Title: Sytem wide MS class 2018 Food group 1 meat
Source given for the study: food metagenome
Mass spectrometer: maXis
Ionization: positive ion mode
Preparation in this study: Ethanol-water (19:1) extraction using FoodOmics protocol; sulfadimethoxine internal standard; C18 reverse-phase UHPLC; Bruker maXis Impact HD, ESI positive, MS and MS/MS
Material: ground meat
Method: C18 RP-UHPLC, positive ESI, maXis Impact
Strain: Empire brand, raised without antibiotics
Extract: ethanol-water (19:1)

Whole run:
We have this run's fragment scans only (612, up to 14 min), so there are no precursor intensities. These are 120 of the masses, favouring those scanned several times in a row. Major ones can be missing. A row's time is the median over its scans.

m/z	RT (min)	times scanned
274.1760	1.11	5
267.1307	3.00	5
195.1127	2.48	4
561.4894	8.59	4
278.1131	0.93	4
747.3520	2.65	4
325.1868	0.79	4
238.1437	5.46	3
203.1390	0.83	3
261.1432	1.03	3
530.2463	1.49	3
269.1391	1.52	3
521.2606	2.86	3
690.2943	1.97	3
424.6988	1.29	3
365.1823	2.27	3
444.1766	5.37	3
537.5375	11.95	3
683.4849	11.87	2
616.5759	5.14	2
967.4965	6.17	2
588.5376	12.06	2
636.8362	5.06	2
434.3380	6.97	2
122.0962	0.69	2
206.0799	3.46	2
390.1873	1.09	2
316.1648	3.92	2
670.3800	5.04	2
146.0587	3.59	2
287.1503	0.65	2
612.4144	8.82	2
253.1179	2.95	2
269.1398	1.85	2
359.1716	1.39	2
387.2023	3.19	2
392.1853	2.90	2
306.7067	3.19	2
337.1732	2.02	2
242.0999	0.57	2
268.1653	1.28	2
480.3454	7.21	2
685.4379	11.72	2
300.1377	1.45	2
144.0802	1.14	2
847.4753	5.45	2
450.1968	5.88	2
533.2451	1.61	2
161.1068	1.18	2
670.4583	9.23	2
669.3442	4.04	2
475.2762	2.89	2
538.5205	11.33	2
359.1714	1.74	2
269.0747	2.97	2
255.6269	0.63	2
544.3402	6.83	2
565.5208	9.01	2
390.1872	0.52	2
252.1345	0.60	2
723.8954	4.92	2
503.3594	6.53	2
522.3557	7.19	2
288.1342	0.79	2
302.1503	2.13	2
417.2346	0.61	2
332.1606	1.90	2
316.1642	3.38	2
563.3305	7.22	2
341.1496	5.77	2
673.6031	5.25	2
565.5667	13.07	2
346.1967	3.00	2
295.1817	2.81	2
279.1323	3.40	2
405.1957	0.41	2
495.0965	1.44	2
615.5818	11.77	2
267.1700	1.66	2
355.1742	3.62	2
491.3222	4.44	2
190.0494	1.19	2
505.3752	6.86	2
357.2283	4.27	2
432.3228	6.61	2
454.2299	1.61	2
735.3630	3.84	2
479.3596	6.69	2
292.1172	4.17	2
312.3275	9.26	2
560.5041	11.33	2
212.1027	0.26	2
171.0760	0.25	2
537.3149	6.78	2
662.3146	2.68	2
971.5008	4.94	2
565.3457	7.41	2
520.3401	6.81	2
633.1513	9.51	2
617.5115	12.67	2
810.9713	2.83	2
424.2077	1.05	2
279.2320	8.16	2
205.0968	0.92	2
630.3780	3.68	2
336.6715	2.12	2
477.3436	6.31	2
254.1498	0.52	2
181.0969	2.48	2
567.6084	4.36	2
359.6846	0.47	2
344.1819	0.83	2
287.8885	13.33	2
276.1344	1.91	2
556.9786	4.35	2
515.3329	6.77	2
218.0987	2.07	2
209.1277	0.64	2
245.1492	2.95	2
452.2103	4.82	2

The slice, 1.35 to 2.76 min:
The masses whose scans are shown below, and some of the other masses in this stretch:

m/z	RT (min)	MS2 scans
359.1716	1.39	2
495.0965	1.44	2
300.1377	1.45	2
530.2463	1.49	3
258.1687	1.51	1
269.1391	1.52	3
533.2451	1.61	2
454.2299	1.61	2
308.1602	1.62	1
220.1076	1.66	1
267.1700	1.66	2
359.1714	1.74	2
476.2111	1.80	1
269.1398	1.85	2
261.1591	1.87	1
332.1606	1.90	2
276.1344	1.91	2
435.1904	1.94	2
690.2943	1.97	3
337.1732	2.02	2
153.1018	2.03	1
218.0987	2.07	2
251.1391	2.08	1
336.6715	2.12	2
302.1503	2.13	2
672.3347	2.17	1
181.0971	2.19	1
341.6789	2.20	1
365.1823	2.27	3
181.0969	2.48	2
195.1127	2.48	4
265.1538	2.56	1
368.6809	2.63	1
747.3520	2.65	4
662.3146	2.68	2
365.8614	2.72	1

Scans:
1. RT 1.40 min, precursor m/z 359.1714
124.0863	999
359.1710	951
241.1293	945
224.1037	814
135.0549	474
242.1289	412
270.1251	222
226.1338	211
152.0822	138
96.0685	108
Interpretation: Best ion formula, uncertain: C18H23N4O4+. (p = 0.54).
Assigned peaks: 359.1710 precursor; 242.1289 C14H16N3O+; 241.1293 C10H17N4O3+; 226.1338 C14H16N3+; 224.1037 C10H14N3O3+; 152.0822 C7H10N3O+; 135.0549 C7H7N2O+; 124.0863 C6H10N3+

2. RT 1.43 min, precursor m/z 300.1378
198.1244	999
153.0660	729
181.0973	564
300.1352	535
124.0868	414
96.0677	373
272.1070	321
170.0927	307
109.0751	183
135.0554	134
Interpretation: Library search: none. Ranked ion formulas (unconfirmed): C13H22N3O3S+, score 0.47. Precursor loses C2H4 to 272.1070. By mass alone: 109.0751 C6H9N2+.

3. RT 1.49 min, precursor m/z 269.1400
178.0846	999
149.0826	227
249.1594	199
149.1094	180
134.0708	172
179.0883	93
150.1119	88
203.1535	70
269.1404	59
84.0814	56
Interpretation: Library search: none. Ranked ion formulas (unconfirmed): C15H17N4O+, score 0.44. By mass alone: 134.0708 C7H8N3+, 84.0814 C5H10N+.

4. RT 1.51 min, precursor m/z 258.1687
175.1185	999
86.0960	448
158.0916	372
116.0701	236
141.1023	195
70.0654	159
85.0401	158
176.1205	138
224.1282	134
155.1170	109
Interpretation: Best ion formula, uncertain: C13H24NO4+. The call may need more than this one scan. Some main peaks are unassigned, so the spectrum may be mixed.

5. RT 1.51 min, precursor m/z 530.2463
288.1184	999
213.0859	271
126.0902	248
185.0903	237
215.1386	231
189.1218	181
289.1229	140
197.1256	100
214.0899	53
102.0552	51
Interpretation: Likely formula C22H35N5O10 ([M+H]+, ion C22H36N5O10+). (p = 0.97). Likely class: Polypeptides.
Structure candidates for C22H35N5O10 [M+H]+, most likely first: CCC(C)C(NC(=O)C(N)CCC(=O)O)C(=O)N1CCCC1C(=O)NC(CC(=O)O)C(=O)NCC(=O)O (in silico), p=9%; CC(C)CC(NC(=O)C(N)CCC(=O)O)C(=O)N1CCCC1C(=O)NC(CC(=O)O)C(=O)NCC(=O)O (in silico), p=6%; something else, p=85%
Assigned peaks: 288.1184 C11H18N3O6+; 215.1386 C10H19N2O3+; 213.0859 C9H13N2O4+; 197.1256 C8H15N5O+•; 185.0903 C6H11N5O2+•; 102.0552 C4H8NO2+

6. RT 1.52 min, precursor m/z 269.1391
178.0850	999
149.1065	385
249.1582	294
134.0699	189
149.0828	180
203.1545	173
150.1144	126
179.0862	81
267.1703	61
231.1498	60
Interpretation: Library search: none. Ranked ion formulas (unconfirmed): C15H17N4O+, score 0.72. If right, neutral C15H16N4O, [M+H]+. Under C15H17N4O+: fragment formulas: 149.1065 C9H13N2+, 149.0828 C7H9N4+.

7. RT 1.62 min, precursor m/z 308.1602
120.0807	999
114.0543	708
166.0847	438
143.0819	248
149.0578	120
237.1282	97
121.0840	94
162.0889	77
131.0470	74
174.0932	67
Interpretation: Likely formula C15H21N3O4 ([M+H]+, ion C15H22N3O4+). (p = 0.99). Likely class: Peptidomimetics.
Structure candidates for C15H21N3O4 [M+H]+, most likely first: NCCC(=O)NCCC(=O)NC(Cc1ccccc1)C(=O)O (in silico), p=18%; CC(NC(=O)CCN)C(=O)NC(Cc1ccccc1)C(=O)O (in silico), p=3%; something else, p=79%
Assigned peaks: 149.0578 C7H7N3O+•; 143.0819 C6H11N2O2+; 120.0807 C8H10N+; 114.0543 C5H8NO2+

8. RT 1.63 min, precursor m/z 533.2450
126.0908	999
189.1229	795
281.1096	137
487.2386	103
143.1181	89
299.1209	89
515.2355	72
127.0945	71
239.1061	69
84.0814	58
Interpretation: Likely formula C22H36N4O11 ([M+H]+, ion C22H37N4O11+). (p = 0.98). Likely class: Carboxylic acids and derivatives.
Structure candidates for C22H36N4O11 [M+H]+, most likely first: CC(=O)NCCCCC(NC(=O)CC(O)(CC(=O)NC(CCCCNC(C)=O)C(=O)O)C(=O)O)C(=O)O (in silico), p=18%; something else, p=82%
Assigned peaks: 515.2355 C22H35N4O10+; 487.2386 C21H35N4O9+; 281.1096 C8H17N4O7+; 239.1061 C16H15O2+; 189.1229 C8H17N2O3+; 143.1181 C7H15N2O+; 126.0908 C7H12NO+; 84.0814 C5H10N+

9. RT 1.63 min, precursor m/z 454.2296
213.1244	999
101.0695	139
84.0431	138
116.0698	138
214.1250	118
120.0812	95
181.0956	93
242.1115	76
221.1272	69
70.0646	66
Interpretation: The ion is C20H32N5O7+. (p = 0.98). Likely class: Polypeptides.
Assigned peaks: 221.1272 C12H17N2O2+; 213.1244 C10H17N2O3+; 120.0812 C8H10N+; 116.0698 C5H10NO2+; 70.0646 C4H8N+

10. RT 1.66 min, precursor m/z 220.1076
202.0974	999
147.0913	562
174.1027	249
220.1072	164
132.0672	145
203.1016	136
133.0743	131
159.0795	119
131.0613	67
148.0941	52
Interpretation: Likely formula C11H13N3O2 ([M+H]+, ion C11H14N3O2+). (p = 0.96).
Assigned peaks: 220.1072 precursor; 202.0974 C11H12N3O+; 174.1027 C10H12N3+; 147.0913 C9H11N2+; 132.0672 C8H8N2+•

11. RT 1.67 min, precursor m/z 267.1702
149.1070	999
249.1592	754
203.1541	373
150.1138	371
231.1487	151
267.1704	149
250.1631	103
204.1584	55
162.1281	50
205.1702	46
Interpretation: Ion C14H23N2O3+; neutral C14H22N2O3, RDBE 5; structure open.
Assigned peaks: 267.1704 precursor; 249.1592 C14H21N2O2+; 231.1487 C14H19N2O+; 205.1702 C13H21N2+; 203.1541 C13H19N2+; 162.1281 C11H16N+; 149.1070 C9H13N2+

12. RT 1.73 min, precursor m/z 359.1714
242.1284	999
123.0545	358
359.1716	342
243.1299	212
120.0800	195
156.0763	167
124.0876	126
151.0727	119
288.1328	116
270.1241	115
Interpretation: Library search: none. Ranked ion formulas (unconfirmed): C18H23N4O4+, score 0.26. By mass alone: 156.0763 C6H10N3O2+, 120.0800 C8H10N+. Possible markers: 120.0800 (phenylalanine immonium).

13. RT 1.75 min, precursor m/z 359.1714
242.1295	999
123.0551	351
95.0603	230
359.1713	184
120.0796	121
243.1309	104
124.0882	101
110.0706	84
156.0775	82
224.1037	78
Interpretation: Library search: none. Ranked ion formulas (unconfirmed): C18H23N4O4+, score 0.33. By mass alone: 110.0706 C5H8N3+, 95.0603 C5H7N2+.

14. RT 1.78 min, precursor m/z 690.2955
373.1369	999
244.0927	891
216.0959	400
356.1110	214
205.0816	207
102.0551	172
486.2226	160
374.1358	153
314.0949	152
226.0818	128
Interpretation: Likely formula C27H43N7O14 ([M+H]+, ion C27H44N7O14+). (p = 0.88). Likely class: Polypeptides.
Assigned peaks: 486.2226 C25H32N3O7+; 226.0818 C9H12N3O4+; 216.0959 C6H12N6O3+•; 205.0816 C7H13N2O5+; 102.0551 C4H8NO2+

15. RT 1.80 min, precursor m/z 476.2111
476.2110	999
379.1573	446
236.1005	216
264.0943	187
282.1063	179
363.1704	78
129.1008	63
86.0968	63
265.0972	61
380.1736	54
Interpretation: Likely formula C20H31N5O7 ([M+Na]+, ion C20H31N5NaO7+). (p = 0.97). Likely class: Polypeptides.
Structure candidates for C20H31N5O7 [M+Na]+, most likely first: NC(=O)CCC(NC(=O)C1CC(O)CN1)C(=O)N1CCCC1C(=O)N1CCCC1C(=O)O (in silico), p=11%; CC(=O)NC(C)C(=O)NC(CCC(N)=O)C(=O)N1CCCC1C(=O)N1CCCC1C(=O)O (in silico), p=6%; something else, p=83%
Assigned peaks: 476.2110 precursor; 380.1736 C20H22N5O3+; 379.1573 C15H24N4NaO6+; 236.1005 C9H15N3NaO3+; 86.0968 C5H12N+

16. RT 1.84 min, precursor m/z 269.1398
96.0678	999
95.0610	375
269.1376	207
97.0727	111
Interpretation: Likely formula C15H16N4O ([M+H]+, ion C15H17N4O+). (p = 0.75).
Assigned peaks: 269.1376 precursor; 95.0610 C5H7N2+

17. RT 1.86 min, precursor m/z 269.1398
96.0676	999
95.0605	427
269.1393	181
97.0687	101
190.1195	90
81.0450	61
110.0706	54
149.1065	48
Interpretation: Likely formula C15H16N4O ([M+H]+, ion C15H17N4O+). (p = 0.75).
Assigned peaks: 269.1393 precursor; 149.1065 C9H13N2+; 110.0706 C5H8N3+; 95.0605 C5H7N2+; 81.0450 C4H5N2+

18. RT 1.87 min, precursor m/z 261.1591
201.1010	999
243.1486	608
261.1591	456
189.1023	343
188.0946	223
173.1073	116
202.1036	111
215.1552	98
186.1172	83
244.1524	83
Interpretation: The ion is C15H21N2O2+. (p = 0.94).
Assigned peaks: 261.1591 precursor; 243.1486 C15H19N2O+; 215.1552 C14H19N2+; 201.1010 C12H13N2O+; 189.1023 C11H13N2O+; 188.0946 C11H12N2O+•; 173.1073 C11H13N2+

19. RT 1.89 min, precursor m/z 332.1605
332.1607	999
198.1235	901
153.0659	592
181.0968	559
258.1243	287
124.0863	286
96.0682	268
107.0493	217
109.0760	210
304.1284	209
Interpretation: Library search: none. Ranked ion formulas (unconfirmed): C17H22N3O4+, score 0.61. If right, neutral C17H21N3O4, [M+H]+. Under C17H22N3O4+: fragment formulas: 304.1284 C15H18N3O4+, 258.1243 C14H16N3O2+, 198.1235 C9H16N3O2+, 181.0968 C9H13N2O2+, 153.0659 C7H9N2O2+, 124.0863 C6H10N3+, 109.0760 C6H9N2+, 107.0493 C7H7O+. Precursor loses C2H4 to 304.1284.

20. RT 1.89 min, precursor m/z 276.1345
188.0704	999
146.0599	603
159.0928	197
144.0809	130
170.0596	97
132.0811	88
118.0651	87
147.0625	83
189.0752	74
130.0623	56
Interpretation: [M+H]+ of C14H17N3O3; probably Alanyl-tryptophan, CC(N)C(=O)NC(Cc1c[nH]c2ccccc12)C(=O)O or a near isomer. (p = 0.71). Likely class: Carboxylic acids and derivatives.
Assigned peaks: 188.0704 C11H10NO2+; 170.0596 C11H8NO+; 146.0599 C9H8NO+; 144.0809 C10H10N+; 132.0811 C9H10N+; 118.0651 C8H8N+

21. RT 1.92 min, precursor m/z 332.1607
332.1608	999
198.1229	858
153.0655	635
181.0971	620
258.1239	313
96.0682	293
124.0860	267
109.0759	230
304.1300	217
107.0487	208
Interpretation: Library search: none. Ranked ion formulas (unconfirmed): C17H22N3O4+, score 0.63. If right, neutral C17H21N3O4, [M+H]+. Under C17H22N3O4+: peaks explained: 304.1300 C15H18N3O4+, 258.1239 C14H16N3O2+, 198.1229 C9H16N3O2+, 181.0971 C9H13N2O2+, 153.0655 C7H9N2O2+, 124.0860 C6H10N3+, 109.0759 C6H9N2+, 107.0487 C7H7O+. Precursor loses C2H4 to 304.1300.

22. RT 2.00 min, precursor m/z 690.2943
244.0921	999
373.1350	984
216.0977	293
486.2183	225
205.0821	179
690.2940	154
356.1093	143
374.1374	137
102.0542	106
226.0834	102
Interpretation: Likely formula C27H43N7O14 ([M+H]+, ion C27H44N7O14+). (p = 0.88). Likely class: Polypeptides.
Assigned peaks: 690.2940 precursor; 244.0921 C9H14N3O5+; 102.0542 C4H8NO2+

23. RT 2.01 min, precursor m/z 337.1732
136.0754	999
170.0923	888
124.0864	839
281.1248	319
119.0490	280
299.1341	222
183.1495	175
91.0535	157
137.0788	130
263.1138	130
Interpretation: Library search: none. No formula scored well. By mass alone: 124.0864 C6H10N3+, 91.0535 C7H7+. Possible markers: 91.0535 (benzyl or tropylium).

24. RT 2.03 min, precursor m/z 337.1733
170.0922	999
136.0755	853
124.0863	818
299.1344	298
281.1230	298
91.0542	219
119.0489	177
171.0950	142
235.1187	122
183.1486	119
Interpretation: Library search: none. No formula scored well. By mass alone: 124.0863 C6H10N3+, 91.0542 C7H7+. Possible markers: 91.0542 (benzyl or tropylium).

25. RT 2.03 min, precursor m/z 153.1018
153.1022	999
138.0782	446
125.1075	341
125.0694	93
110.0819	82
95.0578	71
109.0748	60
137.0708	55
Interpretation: Likely formula C8H12N2O ([M+H]+, ion C8H13N2O+). (p = 0.99).
Structure candidates for C8H12N2O [M+H]+, most likely first: 2-isopropyl-3-methoxypyrazine, COc1nccnc1C(C)C, p=41%; 2-Isopropyl-5-methoxypyrazine, COc1cnc(C(C)C)cn1, p=18%; 2-isopropyl-6-methoxypyrazine, COc1cncc(C(C)C)n1, p=15%; something else, p=26%
Assigned peaks: 153.1022 precursor; 138.0782 C7H10N2O+•; 137.0708 C7H9N2O+; 125.1075 C7H13N2+

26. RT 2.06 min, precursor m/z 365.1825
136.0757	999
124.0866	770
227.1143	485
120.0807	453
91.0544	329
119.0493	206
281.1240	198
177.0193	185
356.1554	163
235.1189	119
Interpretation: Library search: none. No formula scored well. By mass alone: 136.0757 C8H10NO+, 124.0866 C6H10N3+, 120.0807 C8H10N+, 91.0544 C7H7+. Possible markers: 136.0757 (tyrosine immonium), 120.0807 (phenylalanine immonium), 91.0544 (benzyl or tropylium).

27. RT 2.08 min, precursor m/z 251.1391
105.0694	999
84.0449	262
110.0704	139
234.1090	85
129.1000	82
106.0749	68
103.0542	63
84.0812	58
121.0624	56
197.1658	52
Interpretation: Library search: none. Ranked ion formulas (unconfirmed): C13H19N2O3+, score 0.92. If right, neutral C13H18N2O3, [M+H]+. Under C13H19N2O3+: peaks explained: 105.0694 C8H9+, 103.0542 C8H7+, 84.0812 C5H10N+, 84.0449 C4H6NO+.

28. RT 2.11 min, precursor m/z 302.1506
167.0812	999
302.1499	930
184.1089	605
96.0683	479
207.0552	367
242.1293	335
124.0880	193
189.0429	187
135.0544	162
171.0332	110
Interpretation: Likely formula C16H19N3O3 ([M+H]+, ion C16H20N3O3+). (p = 0.89). Likely class: Carboxylic acids and derivatives.
Structure candidates for C16H19N3O3 [M+H]+, most likely first: COC(=O)C(Cc1cncn1C)NC(=O)Cc1ccccc1 (in silico), p=24%; something else, p=76%
Assigned peaks: 302.1499 precursor; 242.1293 C14H16N3O+; 207.0552 C13H7N2O+; 189.0429 C10H7NO3+•; 167.0812 C8H11N2O2+; 135.0544 C7H7N2O+

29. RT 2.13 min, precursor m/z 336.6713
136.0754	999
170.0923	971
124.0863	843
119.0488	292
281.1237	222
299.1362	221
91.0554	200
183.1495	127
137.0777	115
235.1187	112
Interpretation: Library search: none. No formula scored well. By mass alone: 124.0863 C6H10N3+.

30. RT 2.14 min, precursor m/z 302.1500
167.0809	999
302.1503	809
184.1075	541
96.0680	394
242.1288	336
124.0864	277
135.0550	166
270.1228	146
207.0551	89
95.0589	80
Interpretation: Likely formula C16H19N3O3 ([M+H]+, ion C16H20N3O3+). (p = 0.90). Likely class: Carboxylic acids and derivatives.
Structure candidates for C16H19N3O3 [M+H]+, most likely first: COC(=O)C(Cc1cncn1C)NC(=O)Cc1ccccc1 (in silico), p=24%; something else, p=76%
Assigned peaks: 302.1503 precursor; 270.1228 C15H16N3O2+; 242.1288 C14H16N3O+; 207.0551 C13H7N2O+; 184.1075 C8H14N3O2+; 167.0809 C8H11N2O2+; 135.0550 C7H7N2O+; 124.0864 C6H10N3+

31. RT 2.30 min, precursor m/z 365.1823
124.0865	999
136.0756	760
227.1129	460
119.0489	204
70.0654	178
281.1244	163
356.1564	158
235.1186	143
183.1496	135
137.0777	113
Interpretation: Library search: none. No formula scored well. By mass alone: 124.0865 C6H10N3+, 70.0654 C4H8N+. Possible markers: 70.0654 (proline immonium).

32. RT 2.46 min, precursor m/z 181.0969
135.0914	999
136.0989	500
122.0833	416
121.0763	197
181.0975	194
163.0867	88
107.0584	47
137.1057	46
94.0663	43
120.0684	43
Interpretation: The ion is C9H13N2O2+. (p = 0.99).
Assigned peaks: 181.0975 precursor; 163.0867 C9H11N2O+; 136.0989 C8H12N2+•; 135.0914 C8H11N2+; 122.0833 C7H10N2+•; 121.0763 C7H9N2+

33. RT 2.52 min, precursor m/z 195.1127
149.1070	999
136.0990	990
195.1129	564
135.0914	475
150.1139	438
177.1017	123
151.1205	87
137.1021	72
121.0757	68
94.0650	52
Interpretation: Likely formula C10H14N2O2 ([M+H]+, ion C10H15N2O2+). (p = 0.99). Likely class: Diazines.
Assigned peaks: 195.1129 precursor; 177.1017 C10H13N2O+; 149.1070 C9H13N2+; 136.0990 C8H12N2+•; 135.0914 C8H11N2+; 121.0757 C7H9N2+; 94.0650 C6H8N+

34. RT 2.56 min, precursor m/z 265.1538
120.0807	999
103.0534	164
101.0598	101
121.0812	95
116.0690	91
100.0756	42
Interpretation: Likely formula C14H20N2O3 ([M+H]+, ion C14H21N2O3+). (p = 0.97). Likely class: Carboxylic acids and derivatives.
Assigned peaks: 120.0807 C8H10N+; 103.0534 C8H7+; 101.0598 C5H9O2+; 100.0756 C5H10NO+

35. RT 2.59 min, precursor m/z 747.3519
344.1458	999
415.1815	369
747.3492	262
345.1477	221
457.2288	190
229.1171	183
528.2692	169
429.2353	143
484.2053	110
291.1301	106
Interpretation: Best ion formula, uncertain: C30H51N8O14+. (p = 0.69).
Assigned peaks: 747.3492 precursor; 484.2053 C20H30N5O9+; 229.1171 C10H17N2O4+

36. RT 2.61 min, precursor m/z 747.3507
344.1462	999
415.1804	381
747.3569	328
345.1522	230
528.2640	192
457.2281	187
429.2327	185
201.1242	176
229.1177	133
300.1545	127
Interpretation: Best ion formula, uncertain: C30H51N8O14+. (p = 0.69).
Assigned peaks: 747.3569 precursor; 229.1177 C10H17N2O4+; 201.1242 C9H17N2O3+

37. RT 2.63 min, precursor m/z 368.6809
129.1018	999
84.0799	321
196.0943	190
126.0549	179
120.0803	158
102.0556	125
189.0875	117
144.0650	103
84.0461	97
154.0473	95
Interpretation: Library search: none. No formula scored well. By mass alone: 144.0650 C6H10NO3+, 120.0803 C8H10N+, 102.0556 C4H8NO2+, 84.0799 C5H10N+. Possible markers: 120.0803 (phenylalanine immonium), 84.0799 (lysine or pipecolate immonium).

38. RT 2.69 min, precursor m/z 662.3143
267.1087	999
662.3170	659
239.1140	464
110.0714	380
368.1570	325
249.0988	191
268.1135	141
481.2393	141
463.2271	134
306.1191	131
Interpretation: Likely formula C30H43N7O10 ([M+H]+, ion C30H44N7O10+). (p = 0.99). Likely class: Polypeptides.
Structure candidates for C30H43N7O10 [M+H]+, most likely first: CC(C)CC(NC(=O)C(NC(=O)C(CCC(=O)O)NC(=O)C(N)Cc1cnc[nH]1)C(C)O)C(=O)NC(Cc1ccc(O)cc1)C(=O)O (in silico), p=15%; something else, p=85%
Assigned peaks: 662.3170 precursor; 481.2393 C21H33N6O7+; 368.1570 C15H22N5O6+; 249.0988 C11H13N4O3+; 239.1140 C10H15N4O3+; 110.0714 C5H8N3+

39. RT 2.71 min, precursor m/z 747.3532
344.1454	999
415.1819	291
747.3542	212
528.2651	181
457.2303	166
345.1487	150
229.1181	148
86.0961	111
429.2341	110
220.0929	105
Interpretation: Best ion formula, uncertain: C30H51N8O14+. (p = 0.69).
Assigned peaks: 747.3542 precursor; 86.0961 C5H12N+

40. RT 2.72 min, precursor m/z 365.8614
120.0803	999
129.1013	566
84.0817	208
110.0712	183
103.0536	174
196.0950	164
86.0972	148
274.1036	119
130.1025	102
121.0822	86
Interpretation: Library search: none. No formula scored well. By mass alone: 120.0803 C8H10N+, 103.0536 C8H7+, 86.0972 C5H12N+. Possible markers: 120.0803 (phenylalanine immonium).

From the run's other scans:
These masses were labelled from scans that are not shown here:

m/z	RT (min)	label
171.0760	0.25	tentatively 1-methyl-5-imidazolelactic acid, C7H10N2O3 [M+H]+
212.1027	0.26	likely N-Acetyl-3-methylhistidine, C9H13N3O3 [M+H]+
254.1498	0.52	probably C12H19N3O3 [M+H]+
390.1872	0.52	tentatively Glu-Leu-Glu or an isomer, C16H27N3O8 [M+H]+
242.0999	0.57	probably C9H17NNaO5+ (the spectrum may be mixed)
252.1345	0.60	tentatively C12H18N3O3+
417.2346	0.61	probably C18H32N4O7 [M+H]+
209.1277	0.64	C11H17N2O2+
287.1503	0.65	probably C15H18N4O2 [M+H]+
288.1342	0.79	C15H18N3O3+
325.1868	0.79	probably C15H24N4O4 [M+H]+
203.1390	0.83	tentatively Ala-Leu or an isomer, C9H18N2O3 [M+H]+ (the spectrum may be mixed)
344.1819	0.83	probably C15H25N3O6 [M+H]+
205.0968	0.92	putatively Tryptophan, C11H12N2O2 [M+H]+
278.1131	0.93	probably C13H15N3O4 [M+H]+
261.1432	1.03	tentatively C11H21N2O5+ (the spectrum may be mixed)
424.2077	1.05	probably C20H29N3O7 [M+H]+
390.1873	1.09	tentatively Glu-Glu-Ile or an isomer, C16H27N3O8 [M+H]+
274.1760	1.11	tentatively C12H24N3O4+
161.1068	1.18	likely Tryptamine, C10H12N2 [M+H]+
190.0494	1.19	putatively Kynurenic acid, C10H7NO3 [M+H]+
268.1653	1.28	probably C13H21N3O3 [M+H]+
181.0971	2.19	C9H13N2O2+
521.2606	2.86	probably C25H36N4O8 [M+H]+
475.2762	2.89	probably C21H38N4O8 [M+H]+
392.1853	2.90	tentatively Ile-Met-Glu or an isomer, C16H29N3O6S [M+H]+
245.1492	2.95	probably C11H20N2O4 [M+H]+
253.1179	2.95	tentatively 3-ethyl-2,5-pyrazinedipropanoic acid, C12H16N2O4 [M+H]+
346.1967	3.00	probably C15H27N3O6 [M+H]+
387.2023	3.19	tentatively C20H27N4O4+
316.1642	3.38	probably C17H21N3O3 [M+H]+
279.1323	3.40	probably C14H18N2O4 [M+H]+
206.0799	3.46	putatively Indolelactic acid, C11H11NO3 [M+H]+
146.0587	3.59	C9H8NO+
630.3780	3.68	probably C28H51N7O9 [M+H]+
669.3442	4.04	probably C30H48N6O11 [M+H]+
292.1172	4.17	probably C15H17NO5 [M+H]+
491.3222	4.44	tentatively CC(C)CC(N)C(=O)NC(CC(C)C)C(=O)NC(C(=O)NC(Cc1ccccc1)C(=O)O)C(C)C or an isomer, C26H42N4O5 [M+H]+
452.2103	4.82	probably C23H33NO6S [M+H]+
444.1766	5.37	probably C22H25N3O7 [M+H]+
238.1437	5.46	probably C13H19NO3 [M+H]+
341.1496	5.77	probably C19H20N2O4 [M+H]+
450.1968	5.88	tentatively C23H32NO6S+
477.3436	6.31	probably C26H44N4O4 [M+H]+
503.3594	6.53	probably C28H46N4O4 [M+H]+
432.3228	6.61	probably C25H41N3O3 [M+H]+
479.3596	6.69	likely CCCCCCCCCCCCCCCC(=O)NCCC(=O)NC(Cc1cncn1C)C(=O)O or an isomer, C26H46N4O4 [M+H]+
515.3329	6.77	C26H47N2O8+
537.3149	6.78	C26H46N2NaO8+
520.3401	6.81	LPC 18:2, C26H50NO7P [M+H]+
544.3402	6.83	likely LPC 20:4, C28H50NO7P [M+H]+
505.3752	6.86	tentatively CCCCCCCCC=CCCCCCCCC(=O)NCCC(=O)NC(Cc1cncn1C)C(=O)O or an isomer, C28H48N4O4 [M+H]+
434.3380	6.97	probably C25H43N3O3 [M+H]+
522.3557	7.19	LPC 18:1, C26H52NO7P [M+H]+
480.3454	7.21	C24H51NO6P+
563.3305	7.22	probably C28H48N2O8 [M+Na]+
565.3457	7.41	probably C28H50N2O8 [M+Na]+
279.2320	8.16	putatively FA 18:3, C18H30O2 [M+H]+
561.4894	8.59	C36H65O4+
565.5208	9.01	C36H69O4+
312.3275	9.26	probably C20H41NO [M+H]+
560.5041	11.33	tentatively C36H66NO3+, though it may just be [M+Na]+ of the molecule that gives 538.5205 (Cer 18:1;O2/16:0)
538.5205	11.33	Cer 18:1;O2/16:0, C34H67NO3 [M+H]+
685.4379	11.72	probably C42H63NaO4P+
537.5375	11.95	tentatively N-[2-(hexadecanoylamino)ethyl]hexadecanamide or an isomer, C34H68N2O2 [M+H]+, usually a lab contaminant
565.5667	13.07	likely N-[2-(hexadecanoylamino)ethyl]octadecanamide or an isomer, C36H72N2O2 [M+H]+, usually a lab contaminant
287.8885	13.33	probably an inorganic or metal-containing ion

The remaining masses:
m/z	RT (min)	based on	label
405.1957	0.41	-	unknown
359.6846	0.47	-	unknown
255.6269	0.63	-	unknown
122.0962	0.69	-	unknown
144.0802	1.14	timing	probably [M+H-NH3]+ of the molecule that gives 161.1068 (likely Tryptamine)
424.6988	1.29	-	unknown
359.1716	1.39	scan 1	tentatively C18H23N4O4+
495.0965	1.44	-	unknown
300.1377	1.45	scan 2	unknown
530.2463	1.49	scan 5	probably C22H35N5O10 [M+H]+
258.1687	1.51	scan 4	tentatively C13H24NO4+ (the spectrum may be mixed)
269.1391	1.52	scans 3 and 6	unknown
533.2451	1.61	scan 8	probably C22H36N4O11 [M+H]+
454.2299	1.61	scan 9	C20H32N5O7+
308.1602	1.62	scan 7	probably C15H21N3O4 [M+H]+
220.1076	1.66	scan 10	probably C11H13N3O2 [M+H]+
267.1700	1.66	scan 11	C14H23N2O3+
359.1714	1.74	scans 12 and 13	unknown
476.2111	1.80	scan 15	probably C20H31N5O7 [M+Na]+
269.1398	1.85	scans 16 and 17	probably C15H16N4O [M+H]+
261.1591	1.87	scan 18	C15H21N2O2+
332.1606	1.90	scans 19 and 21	unknown
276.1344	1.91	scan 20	likely Alanyl-tryptophan or an isomer, C14H17N3O3 [M+H]+
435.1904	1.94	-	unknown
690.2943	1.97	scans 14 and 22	probably C27H43N7O14 [M+H]+
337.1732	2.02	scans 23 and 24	unknown
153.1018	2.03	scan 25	probably C8H12N2O [M+H]+
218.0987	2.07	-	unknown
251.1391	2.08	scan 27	unknown
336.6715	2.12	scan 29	unknown
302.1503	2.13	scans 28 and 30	probably C16H19N3O3 [M+H]+
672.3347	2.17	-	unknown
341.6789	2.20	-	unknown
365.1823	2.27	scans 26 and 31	unknown
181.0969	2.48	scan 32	C9H13N2O2+
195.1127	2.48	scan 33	probably C10H14N2O2 [M+H]+
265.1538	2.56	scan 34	probably C14H20N2O3 [M+H]+
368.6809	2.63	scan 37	unknown
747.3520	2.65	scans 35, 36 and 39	tentatively C30H51N8O14+
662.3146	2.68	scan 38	probably C30H43N7O10 [M+H]+
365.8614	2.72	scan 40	unknown
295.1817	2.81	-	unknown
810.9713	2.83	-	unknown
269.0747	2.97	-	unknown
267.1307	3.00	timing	probably [M+Na]+ of the molecule that gives 245.1492 (C11H20N2O4)
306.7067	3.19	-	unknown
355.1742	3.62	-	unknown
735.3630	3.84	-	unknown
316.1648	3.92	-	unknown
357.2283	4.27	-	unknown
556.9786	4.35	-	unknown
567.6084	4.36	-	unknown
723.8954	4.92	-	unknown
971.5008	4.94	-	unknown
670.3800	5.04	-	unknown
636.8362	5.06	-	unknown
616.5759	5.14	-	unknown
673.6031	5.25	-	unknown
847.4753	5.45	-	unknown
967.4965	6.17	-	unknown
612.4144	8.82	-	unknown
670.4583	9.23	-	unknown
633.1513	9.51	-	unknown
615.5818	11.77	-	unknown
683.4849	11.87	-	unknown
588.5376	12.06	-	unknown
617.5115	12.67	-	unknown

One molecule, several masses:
- At 1.18 min, 2 masses probably come from one molecule, likely Tryptamine (C10H12N2): 161.1068 [M+H]+ and 144.0802 [M+H-NH3]+.
- At 2.95 min, 2 masses probably come from one molecule, C11H20N2O4: 245.1492 [M+H]+ and 267.1307 [M+Na]+.